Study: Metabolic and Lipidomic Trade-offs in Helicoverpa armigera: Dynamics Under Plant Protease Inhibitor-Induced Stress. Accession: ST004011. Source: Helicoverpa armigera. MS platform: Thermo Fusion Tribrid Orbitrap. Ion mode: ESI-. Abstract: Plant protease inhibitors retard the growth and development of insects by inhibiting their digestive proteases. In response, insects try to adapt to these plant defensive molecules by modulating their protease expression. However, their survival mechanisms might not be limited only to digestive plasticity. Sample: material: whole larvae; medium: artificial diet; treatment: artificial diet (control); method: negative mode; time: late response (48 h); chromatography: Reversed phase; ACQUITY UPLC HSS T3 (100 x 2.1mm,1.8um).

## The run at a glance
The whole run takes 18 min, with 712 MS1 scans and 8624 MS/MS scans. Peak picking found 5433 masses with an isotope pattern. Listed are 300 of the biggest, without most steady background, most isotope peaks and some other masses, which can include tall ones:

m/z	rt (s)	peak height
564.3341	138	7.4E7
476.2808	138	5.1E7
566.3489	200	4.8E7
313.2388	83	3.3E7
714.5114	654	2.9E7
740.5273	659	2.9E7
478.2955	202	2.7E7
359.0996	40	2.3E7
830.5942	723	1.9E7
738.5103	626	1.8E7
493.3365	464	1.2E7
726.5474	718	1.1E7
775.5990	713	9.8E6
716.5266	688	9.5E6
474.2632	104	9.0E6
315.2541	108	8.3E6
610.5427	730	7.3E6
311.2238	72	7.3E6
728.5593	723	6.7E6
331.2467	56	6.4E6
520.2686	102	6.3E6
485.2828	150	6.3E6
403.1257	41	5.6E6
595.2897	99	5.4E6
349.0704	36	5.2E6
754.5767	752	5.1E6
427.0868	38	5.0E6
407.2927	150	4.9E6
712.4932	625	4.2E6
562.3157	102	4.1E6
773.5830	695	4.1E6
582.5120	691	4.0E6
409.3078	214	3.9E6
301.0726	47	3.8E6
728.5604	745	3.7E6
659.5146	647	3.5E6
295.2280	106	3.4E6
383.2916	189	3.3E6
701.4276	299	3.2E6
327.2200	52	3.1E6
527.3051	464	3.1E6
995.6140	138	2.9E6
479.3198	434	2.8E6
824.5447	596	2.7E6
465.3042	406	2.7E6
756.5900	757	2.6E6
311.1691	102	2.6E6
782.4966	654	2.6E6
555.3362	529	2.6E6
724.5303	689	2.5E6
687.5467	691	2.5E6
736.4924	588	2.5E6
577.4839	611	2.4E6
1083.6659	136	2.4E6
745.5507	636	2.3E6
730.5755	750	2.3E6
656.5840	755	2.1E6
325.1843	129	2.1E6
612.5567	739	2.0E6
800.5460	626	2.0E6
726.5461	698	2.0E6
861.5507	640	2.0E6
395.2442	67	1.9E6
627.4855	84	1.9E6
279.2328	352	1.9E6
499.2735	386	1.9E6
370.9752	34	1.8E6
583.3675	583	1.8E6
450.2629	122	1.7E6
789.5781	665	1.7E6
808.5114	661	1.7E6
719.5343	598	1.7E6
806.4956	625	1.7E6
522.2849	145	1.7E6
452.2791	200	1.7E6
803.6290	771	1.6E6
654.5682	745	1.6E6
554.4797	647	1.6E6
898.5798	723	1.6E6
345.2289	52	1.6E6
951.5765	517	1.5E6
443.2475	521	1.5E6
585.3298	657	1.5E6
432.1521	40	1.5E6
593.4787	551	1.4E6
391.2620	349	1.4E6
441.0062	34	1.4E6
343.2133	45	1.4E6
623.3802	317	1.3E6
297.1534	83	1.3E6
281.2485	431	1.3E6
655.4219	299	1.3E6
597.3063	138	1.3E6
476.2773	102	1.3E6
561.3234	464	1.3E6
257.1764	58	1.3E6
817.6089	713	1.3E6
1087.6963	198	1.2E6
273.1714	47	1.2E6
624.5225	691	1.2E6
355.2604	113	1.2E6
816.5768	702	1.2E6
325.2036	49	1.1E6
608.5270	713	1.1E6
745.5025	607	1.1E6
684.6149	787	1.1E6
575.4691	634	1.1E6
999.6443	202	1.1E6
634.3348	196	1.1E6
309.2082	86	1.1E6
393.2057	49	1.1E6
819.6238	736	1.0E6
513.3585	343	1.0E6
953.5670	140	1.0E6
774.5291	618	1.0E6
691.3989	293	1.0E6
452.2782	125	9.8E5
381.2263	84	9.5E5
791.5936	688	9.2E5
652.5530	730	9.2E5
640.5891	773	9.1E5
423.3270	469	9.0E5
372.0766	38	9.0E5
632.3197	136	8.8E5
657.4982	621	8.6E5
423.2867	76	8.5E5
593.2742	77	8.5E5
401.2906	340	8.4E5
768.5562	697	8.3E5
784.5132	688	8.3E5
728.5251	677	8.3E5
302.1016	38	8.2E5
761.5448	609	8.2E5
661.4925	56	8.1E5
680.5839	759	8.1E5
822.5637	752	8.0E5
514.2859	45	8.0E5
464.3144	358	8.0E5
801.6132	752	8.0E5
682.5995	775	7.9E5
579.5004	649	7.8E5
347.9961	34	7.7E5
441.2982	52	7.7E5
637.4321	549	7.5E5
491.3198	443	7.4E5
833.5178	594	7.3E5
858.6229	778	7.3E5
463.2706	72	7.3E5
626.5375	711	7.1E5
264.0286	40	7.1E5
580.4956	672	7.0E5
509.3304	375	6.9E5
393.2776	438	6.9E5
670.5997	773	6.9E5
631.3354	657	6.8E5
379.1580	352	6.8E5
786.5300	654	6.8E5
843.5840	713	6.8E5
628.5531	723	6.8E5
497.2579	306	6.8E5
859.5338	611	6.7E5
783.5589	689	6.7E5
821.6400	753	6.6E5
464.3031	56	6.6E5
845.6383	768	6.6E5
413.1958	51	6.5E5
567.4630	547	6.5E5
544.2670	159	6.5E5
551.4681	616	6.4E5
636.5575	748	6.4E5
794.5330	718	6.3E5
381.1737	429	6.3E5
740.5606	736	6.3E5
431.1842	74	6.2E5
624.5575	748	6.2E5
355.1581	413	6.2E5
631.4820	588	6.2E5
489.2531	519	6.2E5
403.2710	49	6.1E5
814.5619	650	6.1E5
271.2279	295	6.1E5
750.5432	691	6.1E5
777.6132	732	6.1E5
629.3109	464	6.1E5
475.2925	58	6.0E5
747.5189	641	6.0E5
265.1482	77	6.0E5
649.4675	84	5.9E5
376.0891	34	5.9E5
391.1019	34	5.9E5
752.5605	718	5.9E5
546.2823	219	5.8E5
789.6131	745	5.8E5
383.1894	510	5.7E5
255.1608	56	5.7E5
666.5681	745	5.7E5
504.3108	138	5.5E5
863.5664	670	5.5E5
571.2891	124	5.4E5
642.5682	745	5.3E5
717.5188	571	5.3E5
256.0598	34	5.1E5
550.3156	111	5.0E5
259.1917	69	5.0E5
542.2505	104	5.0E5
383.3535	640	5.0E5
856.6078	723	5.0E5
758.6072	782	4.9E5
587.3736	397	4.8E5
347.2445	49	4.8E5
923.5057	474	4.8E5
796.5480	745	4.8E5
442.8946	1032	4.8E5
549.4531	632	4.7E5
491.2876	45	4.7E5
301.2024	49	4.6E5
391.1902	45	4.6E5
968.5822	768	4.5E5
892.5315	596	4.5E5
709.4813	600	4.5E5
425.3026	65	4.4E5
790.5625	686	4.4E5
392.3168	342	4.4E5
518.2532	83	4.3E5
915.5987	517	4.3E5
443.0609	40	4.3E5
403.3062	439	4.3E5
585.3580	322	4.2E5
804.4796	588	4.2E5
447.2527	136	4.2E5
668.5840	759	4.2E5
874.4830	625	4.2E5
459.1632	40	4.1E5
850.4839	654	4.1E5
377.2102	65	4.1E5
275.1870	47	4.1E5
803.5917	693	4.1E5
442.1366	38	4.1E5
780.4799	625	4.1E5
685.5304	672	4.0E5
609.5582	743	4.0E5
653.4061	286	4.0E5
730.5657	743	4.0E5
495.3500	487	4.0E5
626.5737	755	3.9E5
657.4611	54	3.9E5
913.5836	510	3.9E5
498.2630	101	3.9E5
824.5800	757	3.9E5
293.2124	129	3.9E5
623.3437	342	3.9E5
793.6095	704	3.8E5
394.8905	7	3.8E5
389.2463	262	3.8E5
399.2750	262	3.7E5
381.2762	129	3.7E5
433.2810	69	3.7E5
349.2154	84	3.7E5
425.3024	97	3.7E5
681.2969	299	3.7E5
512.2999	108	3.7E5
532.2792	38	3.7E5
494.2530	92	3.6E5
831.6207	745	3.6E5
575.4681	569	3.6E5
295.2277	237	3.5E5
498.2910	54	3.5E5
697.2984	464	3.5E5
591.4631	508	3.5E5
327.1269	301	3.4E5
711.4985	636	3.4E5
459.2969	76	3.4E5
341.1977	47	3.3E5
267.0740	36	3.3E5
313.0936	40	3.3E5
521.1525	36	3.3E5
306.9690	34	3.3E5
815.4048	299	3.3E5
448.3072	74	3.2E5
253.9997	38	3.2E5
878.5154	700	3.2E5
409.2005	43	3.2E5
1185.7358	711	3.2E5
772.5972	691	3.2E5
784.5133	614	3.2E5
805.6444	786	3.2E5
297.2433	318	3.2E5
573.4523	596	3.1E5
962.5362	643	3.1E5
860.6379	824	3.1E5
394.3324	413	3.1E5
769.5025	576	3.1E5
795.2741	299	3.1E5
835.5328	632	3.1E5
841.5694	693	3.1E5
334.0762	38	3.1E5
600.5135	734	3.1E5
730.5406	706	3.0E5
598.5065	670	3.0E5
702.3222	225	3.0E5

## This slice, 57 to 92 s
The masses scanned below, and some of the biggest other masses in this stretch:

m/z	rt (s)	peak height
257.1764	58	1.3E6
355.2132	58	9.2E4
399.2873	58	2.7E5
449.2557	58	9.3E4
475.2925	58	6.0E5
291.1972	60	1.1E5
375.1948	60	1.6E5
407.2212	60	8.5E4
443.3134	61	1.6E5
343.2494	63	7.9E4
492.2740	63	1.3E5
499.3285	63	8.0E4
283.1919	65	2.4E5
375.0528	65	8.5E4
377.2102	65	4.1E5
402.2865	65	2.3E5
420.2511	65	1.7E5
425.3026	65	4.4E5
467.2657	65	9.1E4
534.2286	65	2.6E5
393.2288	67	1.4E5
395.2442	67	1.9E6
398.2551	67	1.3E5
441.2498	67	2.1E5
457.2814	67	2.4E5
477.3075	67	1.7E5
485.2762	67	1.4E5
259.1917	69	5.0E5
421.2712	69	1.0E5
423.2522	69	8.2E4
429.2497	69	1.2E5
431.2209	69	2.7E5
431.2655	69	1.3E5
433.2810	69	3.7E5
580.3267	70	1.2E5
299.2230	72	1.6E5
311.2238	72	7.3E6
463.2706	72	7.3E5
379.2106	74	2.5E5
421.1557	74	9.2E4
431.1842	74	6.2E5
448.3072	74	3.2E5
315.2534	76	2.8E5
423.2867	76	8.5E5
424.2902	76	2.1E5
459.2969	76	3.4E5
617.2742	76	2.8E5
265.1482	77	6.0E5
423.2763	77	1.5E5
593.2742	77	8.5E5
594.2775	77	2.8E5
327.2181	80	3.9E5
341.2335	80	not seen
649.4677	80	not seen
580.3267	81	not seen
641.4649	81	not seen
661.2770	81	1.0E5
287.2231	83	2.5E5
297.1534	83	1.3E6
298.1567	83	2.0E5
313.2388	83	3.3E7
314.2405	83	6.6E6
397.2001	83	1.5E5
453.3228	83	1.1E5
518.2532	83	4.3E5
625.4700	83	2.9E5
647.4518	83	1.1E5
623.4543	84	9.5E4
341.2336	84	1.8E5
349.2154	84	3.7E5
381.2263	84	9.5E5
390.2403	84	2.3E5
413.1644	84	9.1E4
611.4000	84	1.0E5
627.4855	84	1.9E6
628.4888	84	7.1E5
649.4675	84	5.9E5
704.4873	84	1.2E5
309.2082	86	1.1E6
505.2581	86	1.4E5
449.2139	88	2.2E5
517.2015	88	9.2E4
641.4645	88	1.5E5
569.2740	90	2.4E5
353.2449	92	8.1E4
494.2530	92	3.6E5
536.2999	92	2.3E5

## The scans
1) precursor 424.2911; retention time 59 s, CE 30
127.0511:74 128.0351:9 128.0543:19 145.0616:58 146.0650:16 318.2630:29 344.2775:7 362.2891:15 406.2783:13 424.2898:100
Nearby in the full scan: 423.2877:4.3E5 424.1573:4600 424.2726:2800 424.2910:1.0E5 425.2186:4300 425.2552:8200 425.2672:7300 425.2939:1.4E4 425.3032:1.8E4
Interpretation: Ion C23H39N2O5-, likely [M-H]- of C23H40N2O5; structure open. The selected precursor is its M+1 isotope peak.

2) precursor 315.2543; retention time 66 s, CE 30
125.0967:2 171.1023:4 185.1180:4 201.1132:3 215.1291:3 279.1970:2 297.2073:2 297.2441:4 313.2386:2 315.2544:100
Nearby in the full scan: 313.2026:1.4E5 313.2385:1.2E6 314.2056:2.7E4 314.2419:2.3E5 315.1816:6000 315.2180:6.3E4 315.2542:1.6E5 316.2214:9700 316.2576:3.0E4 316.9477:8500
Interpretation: Composition C18H35O4-; not identified further. Class: Fatty Acyls.
Peak formulas, by exact mass: m/z 125.0967 C8H13O- | m/z 171.1023 C9H15O3- | m/z 185.1180 C10H17O3- | m/z 201.1132 C10H17O4- | m/z 215.1291 C11H19O4- | m/z 297.2441 C18H33O3- (loss of H2O) | m/z 315.2544 C18H35O4- precursor

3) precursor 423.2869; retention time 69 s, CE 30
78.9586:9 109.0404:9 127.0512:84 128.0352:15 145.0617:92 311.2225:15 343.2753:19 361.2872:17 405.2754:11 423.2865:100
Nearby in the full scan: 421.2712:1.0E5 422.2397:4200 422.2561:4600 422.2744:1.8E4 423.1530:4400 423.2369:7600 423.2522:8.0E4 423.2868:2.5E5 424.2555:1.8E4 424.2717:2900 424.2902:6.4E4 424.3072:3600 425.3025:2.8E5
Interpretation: Ion C23H39N2O5-, likely [M-H]- of C23H40N2O5; structure open.
Peak formulas, by exact mass: m/z 109.0404 C5H5N2O- | m/z 127.0512 C5H7N2O2- | m/z 128.0352 C5H6NO3- | m/z 145.0617 C5H9N2O3- | m/z 311.2225 C18H31O4- | m/z 343.2753 C22H35N2O- (loss of CH4O4) | m/z 361.2872 C22H37N2O2- (loss of CH2O3) | m/z 405.2754 C23H37N2O4- (loss of H2O) | m/z 423.2865 C23H39N2O5- precursor

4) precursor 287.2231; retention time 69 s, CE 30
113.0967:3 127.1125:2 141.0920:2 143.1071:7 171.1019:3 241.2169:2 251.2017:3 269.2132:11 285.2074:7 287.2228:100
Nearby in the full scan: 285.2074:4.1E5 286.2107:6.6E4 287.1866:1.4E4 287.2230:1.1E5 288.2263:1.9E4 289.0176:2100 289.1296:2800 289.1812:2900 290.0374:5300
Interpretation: Composition C16H31O4-; not identified further.
Peak formulas, by exact mass: m/z 113.0967 C7H13O- | m/z 127.1125 C8H15O- | m/z 141.0920 C8H13O2- | m/z 143.1071 C8H15O2- | m/z 171.1019 C9H15O3- | m/z 241.2169 C15H29O2- (loss of CH2O2) | m/z 251.2017 C16H27O2- (loss of 2 H2O) | m/z 269.2132 C16H29O3- (loss of H2O) | m/z 287.2228 C16H31O4- precursor

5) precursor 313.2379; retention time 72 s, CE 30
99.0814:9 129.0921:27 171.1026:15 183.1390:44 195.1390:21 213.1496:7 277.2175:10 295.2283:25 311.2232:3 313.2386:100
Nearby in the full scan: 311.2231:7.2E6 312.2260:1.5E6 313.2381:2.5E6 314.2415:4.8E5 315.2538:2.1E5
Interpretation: Composition C18H33O4-; not identified further. Possibly formed in the source.
Peak formulas, by exact mass: m/z 99.0814 C6H11O- | m/z 129.0921 C7H13O2- | m/z 171.1026 C9H15O3- | m/z 183.1390 C11H19O2- | m/z 195.1390 C12H19O2- | m/z 213.1496 C12H21O3- | m/z 277.2175 C18H29O2- (loss of 2 H2O) | m/z 295.2283 C18H31O3- (loss of H2O) | m/z 313.2386 C18H33O4- precursor

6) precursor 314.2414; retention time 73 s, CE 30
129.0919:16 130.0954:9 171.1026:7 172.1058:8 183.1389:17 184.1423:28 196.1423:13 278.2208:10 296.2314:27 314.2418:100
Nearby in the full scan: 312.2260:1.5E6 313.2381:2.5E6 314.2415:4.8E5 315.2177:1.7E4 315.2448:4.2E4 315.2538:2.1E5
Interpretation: Best ion formula, uncertain: C18H33O4-. The selected precursor is its M+1 isotope peak.

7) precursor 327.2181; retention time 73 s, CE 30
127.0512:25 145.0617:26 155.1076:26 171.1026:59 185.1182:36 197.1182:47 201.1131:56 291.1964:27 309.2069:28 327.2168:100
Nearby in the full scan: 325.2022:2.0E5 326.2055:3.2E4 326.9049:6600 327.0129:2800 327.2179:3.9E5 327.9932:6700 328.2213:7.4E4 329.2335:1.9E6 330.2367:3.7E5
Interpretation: Composition C18H31O5-; not identified further.
Peak formulas, by exact mass: m/z 155.1076 C9H15O2- | m/z 171.1026 C9H15O3- | m/z 185.1182 C10H17O3- | m/z 197.1182 C11H17O3- | m/z 201.1131 C10H17O4- | m/z 291.1964 C18H27O3- (loss of 2 H2O) | m/z 309.2069 C18H29O4- (loss of H2O) | m/z 327.2168 C18H31O5- precursor

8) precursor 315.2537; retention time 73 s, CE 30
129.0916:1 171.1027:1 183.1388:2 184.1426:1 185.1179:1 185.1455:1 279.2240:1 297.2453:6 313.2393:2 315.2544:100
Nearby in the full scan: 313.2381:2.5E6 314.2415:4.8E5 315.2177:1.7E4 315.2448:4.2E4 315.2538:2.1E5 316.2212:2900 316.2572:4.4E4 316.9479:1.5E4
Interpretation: Composition C18H35O4-; not identified further. Class: Fatty Acyls.
Peak formulas, by exact mass: m/z 129.0916 C7H13O2- | m/z 171.1027 C9H15O3- | m/z 183.1388 C11H19O2- | m/z 185.1179 C10H17O3- | m/z 297.2453 C18H33O3- (loss of H2O) | m/z 315.2544 C18H35O4- precursor

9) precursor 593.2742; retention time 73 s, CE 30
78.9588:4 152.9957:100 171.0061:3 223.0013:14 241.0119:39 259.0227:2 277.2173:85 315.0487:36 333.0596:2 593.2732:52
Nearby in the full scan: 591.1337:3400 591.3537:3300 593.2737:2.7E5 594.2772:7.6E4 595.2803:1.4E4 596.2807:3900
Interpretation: lysophosphatidylinositol; LPI 18:3; C27H47O12P; [M-H]-.
Peak formulas, by exact mass: m/z 78.9588 O3P- | m/z 152.9957 C3H6O5P- | m/z 223.0013 C6H8O7P- | m/z 241.0119 C6H10O8P- | m/z 277.2173 C18H29O2- | m/z 315.0487 C9H16O10P- | m/z 593.2732 C27H46O12P- precursor

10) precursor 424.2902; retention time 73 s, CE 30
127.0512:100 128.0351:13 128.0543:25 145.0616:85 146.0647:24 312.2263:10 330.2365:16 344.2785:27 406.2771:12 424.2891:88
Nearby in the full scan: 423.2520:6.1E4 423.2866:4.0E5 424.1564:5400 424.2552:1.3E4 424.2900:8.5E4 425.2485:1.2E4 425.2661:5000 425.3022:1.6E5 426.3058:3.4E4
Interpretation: Ion C23H39N2O5-, likely [M-H]- of C23H40N2O5; structure open. The selected precursor is its M+1 isotope peak.

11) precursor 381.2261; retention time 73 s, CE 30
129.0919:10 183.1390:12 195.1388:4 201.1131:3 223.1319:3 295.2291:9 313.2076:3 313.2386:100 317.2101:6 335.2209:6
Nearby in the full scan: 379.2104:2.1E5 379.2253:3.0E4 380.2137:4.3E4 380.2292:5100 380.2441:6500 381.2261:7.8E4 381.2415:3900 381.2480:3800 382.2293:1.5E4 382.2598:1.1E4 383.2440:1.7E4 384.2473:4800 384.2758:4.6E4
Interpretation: Comes out with scan 5, and the two masses fit one molecule, C18H34O4, as [M-H]- there and [M-H+HCOONa]- here. The ion is then C19H34NaO6-.
Peak formulas, by exact mass: m/z 129.0919 C7H13O2- | m/z 183.1390 C11H19O2- | m/z 195.1388 C12H19O2- | m/z 295.2291 C18H31O3- (loss of CH3NaO3) | m/z 313.2386 C18H33O4- (loss of CHNaO2) | m/z 317.2101 C18H30NaO3- (loss of CH2O2 + H2O) | m/z 335.2209 C18H32NaO4- (loss of CH2O2)

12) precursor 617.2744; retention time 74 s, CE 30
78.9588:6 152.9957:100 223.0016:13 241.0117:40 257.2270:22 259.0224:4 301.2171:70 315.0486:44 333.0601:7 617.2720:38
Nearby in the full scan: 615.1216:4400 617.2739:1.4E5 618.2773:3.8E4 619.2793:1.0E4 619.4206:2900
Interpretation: Level 3: LPI 20:5 | C29H47O12P | [M-H]-.
Peak formulas, by exact mass: m/z 78.9588 O3P- | m/z 152.9957 C3H6O5P- | m/z 223.0016 C6H8O7P- | m/z 241.0117 C6H10O8P- | m/z 257.2270 C19H29- | m/z 259.0224 C6H12O9P- | m/z 301.2171 C20H29O2- | m/z 315.0486 C9H16O10P- | m/z 617.2720 C29H46O12P- precursor

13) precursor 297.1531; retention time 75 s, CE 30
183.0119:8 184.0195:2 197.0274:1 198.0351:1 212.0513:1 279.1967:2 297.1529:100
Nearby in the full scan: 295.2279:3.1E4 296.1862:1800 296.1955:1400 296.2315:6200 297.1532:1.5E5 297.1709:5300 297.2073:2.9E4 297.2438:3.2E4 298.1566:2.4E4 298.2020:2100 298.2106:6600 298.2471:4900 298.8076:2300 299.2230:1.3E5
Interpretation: Ion C16H25O3S-, likely [M-H]- of C16H26O3S; structure open.
Peak formulas, by exact mass: m/z 183.0119 C8H7O3S- | m/z 184.0195 C8H8O3S-• | m/z 197.0274 C9H9O3S- | m/z 297.1529 C16H25O3S- precursor
Structure candidates for C16H26O3S [M-H]-, most likely first: 4-decan-3-ylbenzenesulfonic acid, CCCCCCCC(CC)c1ccc(S(=O)(=O)O)cc1 0.18 | 4-decan-2-ylbenzenesulfonic acid, CCCCCCCCC(C)c1ccc(S(=O)(=O)O)cc1 0.07 | 4-decylbenzenesulfonic acid, CCCCCCCCCCc1ccc(S(=O)(=O)O)cc1 0.05 | 4-decan-5-ylbenzenesulfonic acid, CCCCCC(CCCC)c1ccc(S(=O)(=O)O)cc1 0.04 | C10-LAS, CCCCCCC(CCC)c1ccc(S(=O)(=O)O)cc1 0.04 | not listed 0.62

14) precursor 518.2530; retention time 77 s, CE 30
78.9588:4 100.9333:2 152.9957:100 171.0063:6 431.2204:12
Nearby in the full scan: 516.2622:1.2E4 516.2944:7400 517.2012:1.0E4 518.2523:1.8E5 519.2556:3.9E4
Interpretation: [M-H]- of LPS 18:3, C24H42NO9P.
Peak formulas, by exact mass: m/z 152.9957 C3H6O5P- | m/z 171.0063 C3H8O6P- | m/z 431.2204 C21H36O7P- (loss of C3H5NO2)

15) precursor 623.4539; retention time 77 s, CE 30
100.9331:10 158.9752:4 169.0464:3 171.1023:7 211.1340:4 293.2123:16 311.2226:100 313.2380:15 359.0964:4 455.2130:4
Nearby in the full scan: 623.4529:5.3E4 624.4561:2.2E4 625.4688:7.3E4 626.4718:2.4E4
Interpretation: Composition C36H63O8-; not identified further. Another ion of the same compound would help confirm this.
Peak formulas, by exact mass: m/z 171.1023 C9H15O3- | m/z 211.1340 C12H19O3- | m/z 293.2123 C18H29O3- | m/z 311.2226 C18H31O4- | m/z 313.2380 C18H33O4-

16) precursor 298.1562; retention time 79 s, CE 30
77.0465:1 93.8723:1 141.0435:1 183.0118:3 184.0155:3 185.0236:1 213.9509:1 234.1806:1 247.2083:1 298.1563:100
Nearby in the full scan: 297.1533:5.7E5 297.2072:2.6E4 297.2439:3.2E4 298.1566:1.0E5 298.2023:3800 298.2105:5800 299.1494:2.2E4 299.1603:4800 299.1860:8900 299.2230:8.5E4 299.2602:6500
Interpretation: Composition C16H25O3S-; not identified further. The selected precursor is its M+1 isotope peak.

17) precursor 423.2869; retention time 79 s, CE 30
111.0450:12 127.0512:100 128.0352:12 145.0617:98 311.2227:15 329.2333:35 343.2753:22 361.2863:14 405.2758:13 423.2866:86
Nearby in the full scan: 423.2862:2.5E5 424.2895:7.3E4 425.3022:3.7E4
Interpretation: Ion C23H39N2O5-, likely [M-H]- of C23H40N2O5; structure open.
Peak formulas, by exact mass: m/z 111.0450 C6H7O2- | m/z 127.0512 C5H7N2O2- | m/z 128.0352 C5H6NO3- | m/z 145.0617 C5H9N2O3- | m/z 311.2227 C18H31O4- | m/z 329.2333 C18H33O5- (loss of C5H6N2) | m/z 343.2753 C22H35N2O- (loss of CH4O4) | m/z 361.2863 C22H37N2O2- (loss of CH2O3) | m/z 405.2758 C23H37N2O4- (loss of H2O) | m/z 423.2866 C23H39N2O5- precursor

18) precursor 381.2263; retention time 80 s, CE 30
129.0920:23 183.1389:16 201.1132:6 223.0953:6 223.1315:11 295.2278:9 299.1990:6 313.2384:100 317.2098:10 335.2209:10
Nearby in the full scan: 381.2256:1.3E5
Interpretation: Comes out with scan 5, and together they fit one molecule, C18H34O4, as [M-H]- there and [M-H+HCOONa]- here. The ion is then C19H34NaO6-.
Peak formulas, by exact mass: m/z 129.0920 C7H13O2- | m/z 183.1389 C11H19O2- | m/z 201.1132 C10H17O4- | m/z 223.0953 C10H16NaO4- | m/z 223.1315 C11H20NaO3- | m/z 295.2278 C18H31O3- (loss of CH3NaO3) | m/z 313.2384 C18H33O4- (loss of CHNaO2) | m/z 317.2098 C18H30NaO3- (loss of CH2O2 + H2O) | m/z 335.2209 C18H32NaO4- (loss of CH2O2)

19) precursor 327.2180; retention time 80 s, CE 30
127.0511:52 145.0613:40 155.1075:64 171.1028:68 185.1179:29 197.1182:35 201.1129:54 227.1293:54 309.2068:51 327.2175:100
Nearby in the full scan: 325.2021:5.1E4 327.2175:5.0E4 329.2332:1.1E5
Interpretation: Ion C18H31O5-, likely [M-H]- of C18H32O5; structure open.
Peak formulas, by exact mass: m/z 155.1075 C9H15O2- | m/z 171.1028 C9H15O3- | m/z 185.1179 C10H17O3- | m/z 197.1182 C11H17O3- | m/z 201.1129 C10H17O4- | m/z 227.1293 C12H19O4- | m/z 309.2068 C18H29O4- (loss of H2O) | m/z 327.2175 C18H31O5- precursor

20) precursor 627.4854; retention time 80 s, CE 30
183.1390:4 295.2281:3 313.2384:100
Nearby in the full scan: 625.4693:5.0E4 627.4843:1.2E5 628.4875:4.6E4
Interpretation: Appears at about the same time as scan 5, and the two masses fit one molecule, C18H34O4, as [M-H]- there and [2M-H]- here. The ion is then C36H67O8-.
Peak formulas, by exact mass: m/z 313.2384 C18H33O4-

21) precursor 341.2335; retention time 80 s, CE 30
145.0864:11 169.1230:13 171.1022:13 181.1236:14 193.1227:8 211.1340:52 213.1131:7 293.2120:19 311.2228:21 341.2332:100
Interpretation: Composition C19H33O5-; not identified further.
Peak formulas, by exact mass: m/z 145.0864 C7H13O3- | m/z 169.1230 C10H17O2- | m/z 171.1022 C9H15O3- | m/z 181.1236 C11H17O2- | m/z 193.1227 C12H17O2- | m/z 211.1340 C12H19O3- | m/z 213.1131 C11H17O4- | m/z 293.2120 C18H29O3- (loss of CH4O2) | m/z 311.2228 C18H31O4- (loss of CH2O) | m/z 341.2332 C19H33O5- precursor

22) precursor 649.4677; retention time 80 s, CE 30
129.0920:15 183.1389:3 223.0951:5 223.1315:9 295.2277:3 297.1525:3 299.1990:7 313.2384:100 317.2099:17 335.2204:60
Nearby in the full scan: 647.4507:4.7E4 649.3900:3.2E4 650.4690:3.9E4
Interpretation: Composition C36H66NaO8-; not identified further. Another ion of the same compound would help confirm this.
Peak formulas, by exact mass: m/z 129.0920 C7H13O2- | m/z 223.0951 C10H16NaO4- | m/z 223.1315 C11H20NaO3- | m/z 299.1990 C18H28NaO2- | m/z 313.2384 C18H33O4- | m/z 317.2099 C18H30NaO3-

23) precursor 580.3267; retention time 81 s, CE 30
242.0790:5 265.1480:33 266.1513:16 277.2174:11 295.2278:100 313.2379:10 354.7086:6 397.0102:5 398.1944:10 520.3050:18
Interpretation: A weak lead: LPC 18:2;O, C26H50NO8P, [M+HCOO]-.
Peak formulas, by exact mass: m/z 242.0790 C7H17NO6P- | m/z 265.1480 C18H19NO-• | m/z 277.2174 C18H29O2- | m/z 295.2278 C18H31O3- | m/z 313.2379 C18H33O4- | m/z 398.1944 C16H33NO8P- | m/z 520.3050 C25H47NO8P- (loss of C2H4O2)

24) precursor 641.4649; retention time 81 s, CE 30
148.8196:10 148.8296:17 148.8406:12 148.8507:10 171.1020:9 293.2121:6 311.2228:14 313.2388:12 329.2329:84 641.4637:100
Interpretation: Ranked ion formulas (unconfirmed): C36H65O9-, score 0.33. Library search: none.

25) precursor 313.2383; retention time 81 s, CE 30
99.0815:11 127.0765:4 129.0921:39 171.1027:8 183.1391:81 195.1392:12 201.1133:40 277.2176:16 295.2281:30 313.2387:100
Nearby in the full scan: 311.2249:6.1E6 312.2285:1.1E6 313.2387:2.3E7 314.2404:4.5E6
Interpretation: Composition C18H33O4-; not identified further. Class: Fatty Acyls.
Peak formulas, by exact mass: m/z 99.0815 C6H11O- | m/z 127.0765 C7H11O2- | m/z 129.0921 C7H13O2- | m/z 171.1027 C9H15O3- | m/z 183.1391 C11H19O2- | m/z 195.1392 C12H19O2- | m/z 201.1133 C10H17O4- | m/z 277.2176 C18H29O2- (loss of 2 H2O) | m/z 295.2281 C18H31O3- (loss of H2O) | m/z 313.2387 C18H33O4- precursor

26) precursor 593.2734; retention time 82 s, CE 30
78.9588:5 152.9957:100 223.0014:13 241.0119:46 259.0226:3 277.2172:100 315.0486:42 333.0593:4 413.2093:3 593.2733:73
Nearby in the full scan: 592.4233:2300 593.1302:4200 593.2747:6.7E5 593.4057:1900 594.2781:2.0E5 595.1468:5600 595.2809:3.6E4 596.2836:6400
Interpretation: Fragments are those of a lysophosphatidylinositol. Mass fits LPI 18:3, C27H47O12P, as [M-H]-.
Peak formulas, by exact mass: m/z 78.9588 O3P- | m/z 152.9957 C3H6O5P- | m/z 223.0014 C6H8O7P- | m/z 241.0119 C6H10O8P- | m/z 277.2172 C18H29O2- | m/z 315.0486 C9H16O10P- | m/z 333.0593 C9H18O11P- | m/z 593.2733 C27H46O12P- precursor

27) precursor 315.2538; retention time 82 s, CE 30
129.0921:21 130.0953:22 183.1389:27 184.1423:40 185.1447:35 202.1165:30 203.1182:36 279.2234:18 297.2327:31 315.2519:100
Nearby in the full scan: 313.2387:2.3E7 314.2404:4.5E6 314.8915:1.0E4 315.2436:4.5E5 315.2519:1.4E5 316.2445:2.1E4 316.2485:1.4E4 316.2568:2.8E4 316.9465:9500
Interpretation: Composition C18H35O4-; not identified further. Some main peaks are unassigned, so the spectrum may be mixed. The spectrum may be mixed.

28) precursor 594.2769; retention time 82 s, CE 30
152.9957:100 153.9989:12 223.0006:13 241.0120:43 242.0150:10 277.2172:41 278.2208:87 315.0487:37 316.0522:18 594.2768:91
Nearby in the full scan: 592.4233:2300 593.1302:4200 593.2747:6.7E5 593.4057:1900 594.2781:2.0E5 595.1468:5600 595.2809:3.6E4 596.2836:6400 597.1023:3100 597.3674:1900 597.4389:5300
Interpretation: Composition C27H46O12P-; not identified further. The selected precursor is its M+1 isotope peak.

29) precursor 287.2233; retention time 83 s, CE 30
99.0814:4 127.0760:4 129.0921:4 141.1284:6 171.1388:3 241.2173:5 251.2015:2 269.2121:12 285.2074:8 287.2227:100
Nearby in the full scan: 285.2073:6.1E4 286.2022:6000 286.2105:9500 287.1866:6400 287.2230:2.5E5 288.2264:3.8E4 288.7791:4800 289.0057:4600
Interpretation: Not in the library, but it fragments like 9,10-Dihydroxystearic acid (CCCCCCCCC(O)C(O)CCCCCCCC(=O)O) offset by -28.0313 = -C2H4. Formula C16H32O4, [M-H]-. Treat the relationship as a lead only.
Peak formulas, by exact mass: m/z 99.0814 C6H11O- | m/z 127.0760 C7H11O2- | m/z 141.1284 C9H17O- | m/z 171.1388 C10H19O2- | m/z 251.2015 C16H27O2- (loss of 2 H2O) | m/z 269.2121 C16H29O3- (loss of H2O) | m/z 287.2227 C16H31O4- precursor

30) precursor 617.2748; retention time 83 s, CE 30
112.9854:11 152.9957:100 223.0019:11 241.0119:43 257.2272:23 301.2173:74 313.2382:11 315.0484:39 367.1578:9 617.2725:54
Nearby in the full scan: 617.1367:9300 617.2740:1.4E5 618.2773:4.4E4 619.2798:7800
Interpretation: Lipid: LPI 20:5 (C29H47O12P, [M-H]-).
Peak formulas, by exact mass: m/z 152.9957 C3H6O5P- | m/z 223.0019 C6H8O7P- | m/z 241.0119 C6H10O8P- | m/z 257.2272 C19H29- | m/z 301.2173 C20H29O2- | m/z 313.2382 C18H33O4- | m/z 315.0484 C9H16O10P- | m/z 617.2725 C29H46O12P- precursor

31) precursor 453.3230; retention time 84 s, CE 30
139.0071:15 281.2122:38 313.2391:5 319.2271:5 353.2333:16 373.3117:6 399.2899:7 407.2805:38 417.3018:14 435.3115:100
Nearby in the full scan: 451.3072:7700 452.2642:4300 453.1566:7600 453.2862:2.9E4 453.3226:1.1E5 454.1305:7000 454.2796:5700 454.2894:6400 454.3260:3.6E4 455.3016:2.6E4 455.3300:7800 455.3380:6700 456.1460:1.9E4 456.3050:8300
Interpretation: Ion C26H45O6-, likely [M-H]- of C26H46O6; structure open.
Peak formulas, by exact mass: m/z 281.2122 C17H29O3- | m/z 313.2391 C18H33O4- | m/z 319.2271 C20H31O3- | m/z 353.2333 C20H33O5- | m/z 373.3117 C25H41O2- (loss of CH4O4) | m/z 399.2899 C26H39O3- (loss of 3 H2O) | m/z 407.2805 C24H39O5- (loss of C2H6O) | m/z 417.3018 C26H41O4- (loss of 2 H2O) | m/z 435.3115 C26H43O5- (loss of H2O)

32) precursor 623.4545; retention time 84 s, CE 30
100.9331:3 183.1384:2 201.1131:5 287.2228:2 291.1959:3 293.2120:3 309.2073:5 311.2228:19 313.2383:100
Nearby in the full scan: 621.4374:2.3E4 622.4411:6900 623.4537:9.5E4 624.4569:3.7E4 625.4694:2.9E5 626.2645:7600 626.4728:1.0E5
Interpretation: Ion C36H63O8-, likely [M-H]- of C36H64O8; structure open.
Peak formulas, by exact mass: m/z 201.1131 C10H17O4- | m/z 309.2073 C18H29O4- | m/z 311.2228 C18H31O4- | m/z 313.2383 C18H33O4-

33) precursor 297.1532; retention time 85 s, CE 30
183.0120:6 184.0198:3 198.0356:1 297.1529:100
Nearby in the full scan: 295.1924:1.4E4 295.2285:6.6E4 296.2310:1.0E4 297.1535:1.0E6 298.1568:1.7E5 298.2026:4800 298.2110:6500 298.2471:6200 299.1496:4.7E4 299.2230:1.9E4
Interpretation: Ion C16H25O3S-, likely [M-H]- of C16H26O3S; structure open.
Peak formulas, by exact mass: m/z 183.0120 C8H7O3S- | m/z 184.0198 C8H8O3S-• | m/z 297.1529 C16H25O3S- precursor
Structure candidates for C16H26O3S [M-H]-, most likely first: 4-decan-3-ylbenzenesulfonic acid, CCCCCCCC(CC)c1ccc(S(=O)(=O)O)cc1 0.19 | 4-decan-2-ylbenzenesulfonic acid, CCCCCCCCC(C)c1ccc(S(=O)(=O)O)cc1 0.07 | 4-decylbenzenesulfonic acid, CCCCCCCCCCc1ccc(S(=O)(=O)O)cc1 0.05 | 4-decan-5-ylbenzenesulfonic acid, CCCCCC(CCCC)c1ccc(S(=O)(=O)O)cc1 0.04 | C10-LAS, CCCCCCC(CCC)c1ccc(S(=O)(=O)O)cc1 0.04 | not listed 0.61

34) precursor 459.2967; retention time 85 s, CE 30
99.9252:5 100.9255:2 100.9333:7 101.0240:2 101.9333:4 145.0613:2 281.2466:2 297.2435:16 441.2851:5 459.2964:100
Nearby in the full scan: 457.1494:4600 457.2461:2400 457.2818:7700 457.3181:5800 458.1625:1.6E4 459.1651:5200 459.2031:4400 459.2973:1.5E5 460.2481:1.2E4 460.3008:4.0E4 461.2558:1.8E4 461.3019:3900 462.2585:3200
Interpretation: Ion C24H43O8-, likely [M-H]- of C24H44O8; structure open.
Peak formulas, by exact mass: m/z 101.0240 C4H5O3- | m/z 281.2466 C18H33O2- | m/z 297.2435 C18H33O3- | m/z 441.2851 C24H41O7- (loss of H2O) | m/z 459.2964 C24H43O8- precursor
Structure candidates for C24H44O8 [M-H]-, most likely first: 18-hydroxyoctadec-9-enoic acid 18-O-glucoside, O=C(O)CCCCCCCC=CCCCCCCCCOC1OC(CO)C(O)C(O)C1O 0.10 | 17-hydroxyoctadec-9-enoic acid 17-O-glucoside, CC(CCCCCCC=CCCCCCCCC(=O)O)OC1OC(CO)C(O)C(O)C1O 0.09 | not listed 0.81

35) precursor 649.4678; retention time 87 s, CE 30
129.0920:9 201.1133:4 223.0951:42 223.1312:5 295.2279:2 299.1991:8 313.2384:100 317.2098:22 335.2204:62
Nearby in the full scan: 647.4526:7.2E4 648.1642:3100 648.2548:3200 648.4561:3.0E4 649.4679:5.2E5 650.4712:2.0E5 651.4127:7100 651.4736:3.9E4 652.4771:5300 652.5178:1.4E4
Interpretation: This mass peaks at the same time as that of scan 5, and the two masses fit one molecule, C18H34O4, as [M-H]- there and [2M+Na-2H]- here. That would make the ion C36H66NaO8-.
Peak formulas, by exact mass: m/z 129.0920 C7H13O2- | m/z 201.1133 C10H17O4- | m/z 223.0951 C10H16NaO4- | m/z 223.1312 C11H20NaO3- | m/z 299.1991 C18H28NaO2- | m/z 313.2384 C18H33O4- | m/z 317.2098 C18H30NaO3- | m/z 335.2204 C18H32NaO4-

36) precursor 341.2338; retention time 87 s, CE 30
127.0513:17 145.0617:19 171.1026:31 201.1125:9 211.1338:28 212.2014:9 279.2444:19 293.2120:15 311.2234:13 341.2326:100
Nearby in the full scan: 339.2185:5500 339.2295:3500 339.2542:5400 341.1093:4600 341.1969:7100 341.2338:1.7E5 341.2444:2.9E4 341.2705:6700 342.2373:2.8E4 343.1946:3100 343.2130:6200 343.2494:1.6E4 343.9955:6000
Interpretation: Best ion formula, uncertain: C19H33O5-.
Peak formulas, by exact mass: m/z 171.1026 C9H15O3- | m/z 201.1125 C10H17O4- | m/z 211.1338 C12H19O3- | m/z 293.2120 C18H29O3- (loss of CH4O2) | m/z 311.2234 C18H31O4- (loss of CH2O) | m/z 341.2326 C19H33O5- precursor

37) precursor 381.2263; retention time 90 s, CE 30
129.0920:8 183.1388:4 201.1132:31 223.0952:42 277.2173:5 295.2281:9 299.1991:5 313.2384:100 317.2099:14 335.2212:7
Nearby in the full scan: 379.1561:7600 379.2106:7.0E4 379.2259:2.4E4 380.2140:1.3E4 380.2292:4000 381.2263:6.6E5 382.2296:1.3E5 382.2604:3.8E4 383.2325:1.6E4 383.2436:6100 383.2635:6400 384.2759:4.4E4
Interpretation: This mass peaks at the same time as that of scan 5, and together they fit one molecule, C18H34O4, as [M-H]- there and [M-H+HCOONa]- here. So this ion is probably C19H34NaO6-.
Peak formulas, by exact mass: m/z 129.0920 C7H13O2- | m/z 183.1388 C11H19O2- | m/z 201.1132 C10H17O4- | m/z 223.0952 C10H16NaO4- | m/z 277.2173 C18H29O2- | m/z 295.2281 C18H31O3- (loss of CH3NaO3) | m/z 313.2384 C18H33O4- (loss of CHNaO2) | m/z 317.2099 C18H30NaO3- (loss of CH2O2 + H2O) | m/z 335.2212 C18H32NaO4- (loss of CH2O2)

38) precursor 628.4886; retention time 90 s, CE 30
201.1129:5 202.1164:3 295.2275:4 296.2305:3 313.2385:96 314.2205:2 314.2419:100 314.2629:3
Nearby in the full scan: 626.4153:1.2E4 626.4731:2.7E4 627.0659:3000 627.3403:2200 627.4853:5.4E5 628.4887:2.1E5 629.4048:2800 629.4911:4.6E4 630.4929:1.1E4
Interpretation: Composition C36H67O8-; not identified further. The selected precursor is its M+1 isotope peak.

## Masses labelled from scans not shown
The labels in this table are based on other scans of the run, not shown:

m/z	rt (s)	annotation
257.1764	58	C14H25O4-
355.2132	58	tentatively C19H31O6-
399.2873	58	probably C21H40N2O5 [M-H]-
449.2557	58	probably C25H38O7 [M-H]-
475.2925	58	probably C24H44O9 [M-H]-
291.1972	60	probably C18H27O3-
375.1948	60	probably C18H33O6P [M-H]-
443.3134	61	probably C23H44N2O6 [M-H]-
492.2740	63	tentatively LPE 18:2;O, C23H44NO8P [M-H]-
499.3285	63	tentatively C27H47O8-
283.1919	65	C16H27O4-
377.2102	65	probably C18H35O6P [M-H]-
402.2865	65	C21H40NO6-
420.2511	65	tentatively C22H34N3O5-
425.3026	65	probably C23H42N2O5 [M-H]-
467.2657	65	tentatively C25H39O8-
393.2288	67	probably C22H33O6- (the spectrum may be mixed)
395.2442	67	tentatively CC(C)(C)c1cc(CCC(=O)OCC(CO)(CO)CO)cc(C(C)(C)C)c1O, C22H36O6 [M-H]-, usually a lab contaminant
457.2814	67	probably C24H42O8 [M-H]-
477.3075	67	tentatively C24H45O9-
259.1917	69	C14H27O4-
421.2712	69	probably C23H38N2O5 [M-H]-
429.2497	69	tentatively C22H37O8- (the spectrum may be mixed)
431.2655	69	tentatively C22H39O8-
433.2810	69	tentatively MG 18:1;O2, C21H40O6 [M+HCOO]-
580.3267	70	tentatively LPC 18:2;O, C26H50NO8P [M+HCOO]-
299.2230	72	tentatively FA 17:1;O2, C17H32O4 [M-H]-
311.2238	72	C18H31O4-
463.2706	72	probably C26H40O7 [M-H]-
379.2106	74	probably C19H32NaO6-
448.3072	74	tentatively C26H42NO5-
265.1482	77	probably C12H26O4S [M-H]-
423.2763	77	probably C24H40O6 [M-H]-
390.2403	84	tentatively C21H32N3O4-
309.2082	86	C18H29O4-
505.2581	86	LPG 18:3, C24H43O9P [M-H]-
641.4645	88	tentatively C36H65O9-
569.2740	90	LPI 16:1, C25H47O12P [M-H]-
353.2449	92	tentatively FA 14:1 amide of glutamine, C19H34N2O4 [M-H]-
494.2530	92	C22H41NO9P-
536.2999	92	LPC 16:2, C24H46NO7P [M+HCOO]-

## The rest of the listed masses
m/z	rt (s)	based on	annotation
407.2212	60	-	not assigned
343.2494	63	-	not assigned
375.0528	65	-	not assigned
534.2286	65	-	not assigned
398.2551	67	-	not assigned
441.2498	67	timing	probably [M+HCOO]- of the molecule that gives 395.2442 (C22H36O6), usually a lab contaminant
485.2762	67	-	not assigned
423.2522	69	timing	probably [M+Cl]- of the molecule that gives 433.2810 (tentatively MG 18:1;O2)
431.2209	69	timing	probably [M+Cl]- of the molecule that gives 395.2442 (C22H36O6), usually a lab contaminant
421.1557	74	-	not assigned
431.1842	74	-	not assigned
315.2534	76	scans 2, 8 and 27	C18H35O4-
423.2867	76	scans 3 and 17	probably C23H40N2O5 [M-H]-
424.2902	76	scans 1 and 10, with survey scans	probably an isotope peak of 423.2867
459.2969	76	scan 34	probably C24H44O8 [M-H]-
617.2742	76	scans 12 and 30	LPI 20:5, C29H47O12P [M-H]-
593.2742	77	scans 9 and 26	LPI 18:3, C27H47O12P [M-H]-
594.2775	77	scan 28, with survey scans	probably an isotope peak of 593.2742
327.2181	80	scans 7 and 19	probably C18H32O5 [M-H]-
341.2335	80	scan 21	C19H33O5- (not in the survey scan, so doubtful)
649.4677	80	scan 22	probably C36H66NaO8- (not in the survey scan, so doubtful)
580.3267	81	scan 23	tentatively LPC 18:2;O, C26H50NO8P [M+HCOO]- (not in the survey scan, so doubtful)
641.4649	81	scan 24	not assigned
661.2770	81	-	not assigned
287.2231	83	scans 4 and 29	probably C16H32O4 [M-H]-
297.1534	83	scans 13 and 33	probably C16H26O3S [M-H]-
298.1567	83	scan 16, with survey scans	probably an isotope peak of 297.1534
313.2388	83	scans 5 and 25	C18H33O4-, which with 349.2154, 381.2263, 627.4855 and 649.4675 fits [M-H]- of C18H34O4
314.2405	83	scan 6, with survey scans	probably an isotope peak of 313.2388
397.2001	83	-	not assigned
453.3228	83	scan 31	probably C26H46O6 [M-H]-
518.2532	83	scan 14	LPS 18:3, C24H42NO9P [M-H]-
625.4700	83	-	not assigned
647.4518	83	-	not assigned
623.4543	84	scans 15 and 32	probably C36H64O8 [M-H]-
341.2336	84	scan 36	tentatively C19H33O5-
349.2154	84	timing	probably [M+Cl]- of the molecule that gives 313.2388 (C18H34O4)
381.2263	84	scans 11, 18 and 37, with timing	probably [M-H+HCOONa]- of the molecule that gives 313.2388 (C18H34O4)
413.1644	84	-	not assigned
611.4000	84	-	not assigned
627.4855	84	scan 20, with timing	probably [2M-H]- of the molecule that gives 313.2388 (C18H34O4)
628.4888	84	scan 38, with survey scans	probably an isotope peak of 627.4855
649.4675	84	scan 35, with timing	probably [2M+Na-2H]- of the molecule that gives 313.2388 (C18H34O4)
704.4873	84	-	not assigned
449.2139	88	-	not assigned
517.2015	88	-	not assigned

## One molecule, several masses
- At 67 s, 3 masses probably come from one molecule, tentatively CC(C)(C)c1cc(CCC(=O)OCC(CO)(CO)CO)cc(C(C)(C)C)c1O (C22H36O6), usually a lab contaminant: 395.2442 [M-H]-, 441.2498 [M+HCOO]- and 431.2209 [M+Cl]-.
- At 69 s, 2 masses probably come from one molecule, tentatively MG 18:1;O2 (C21H40O6): 433.2810 [M+HCOO]- and 423.2522 [M+Cl]-.
- At 83 s, 5 masses probably come from one molecule, C18H34O4: 313.2388 [M-H]-, 349.2154 [M+Cl]-, 381.2263 [M-H+HCOONa]-, 627.4855 [2M-H]- and 649.4675 [2M+Na-2H]-.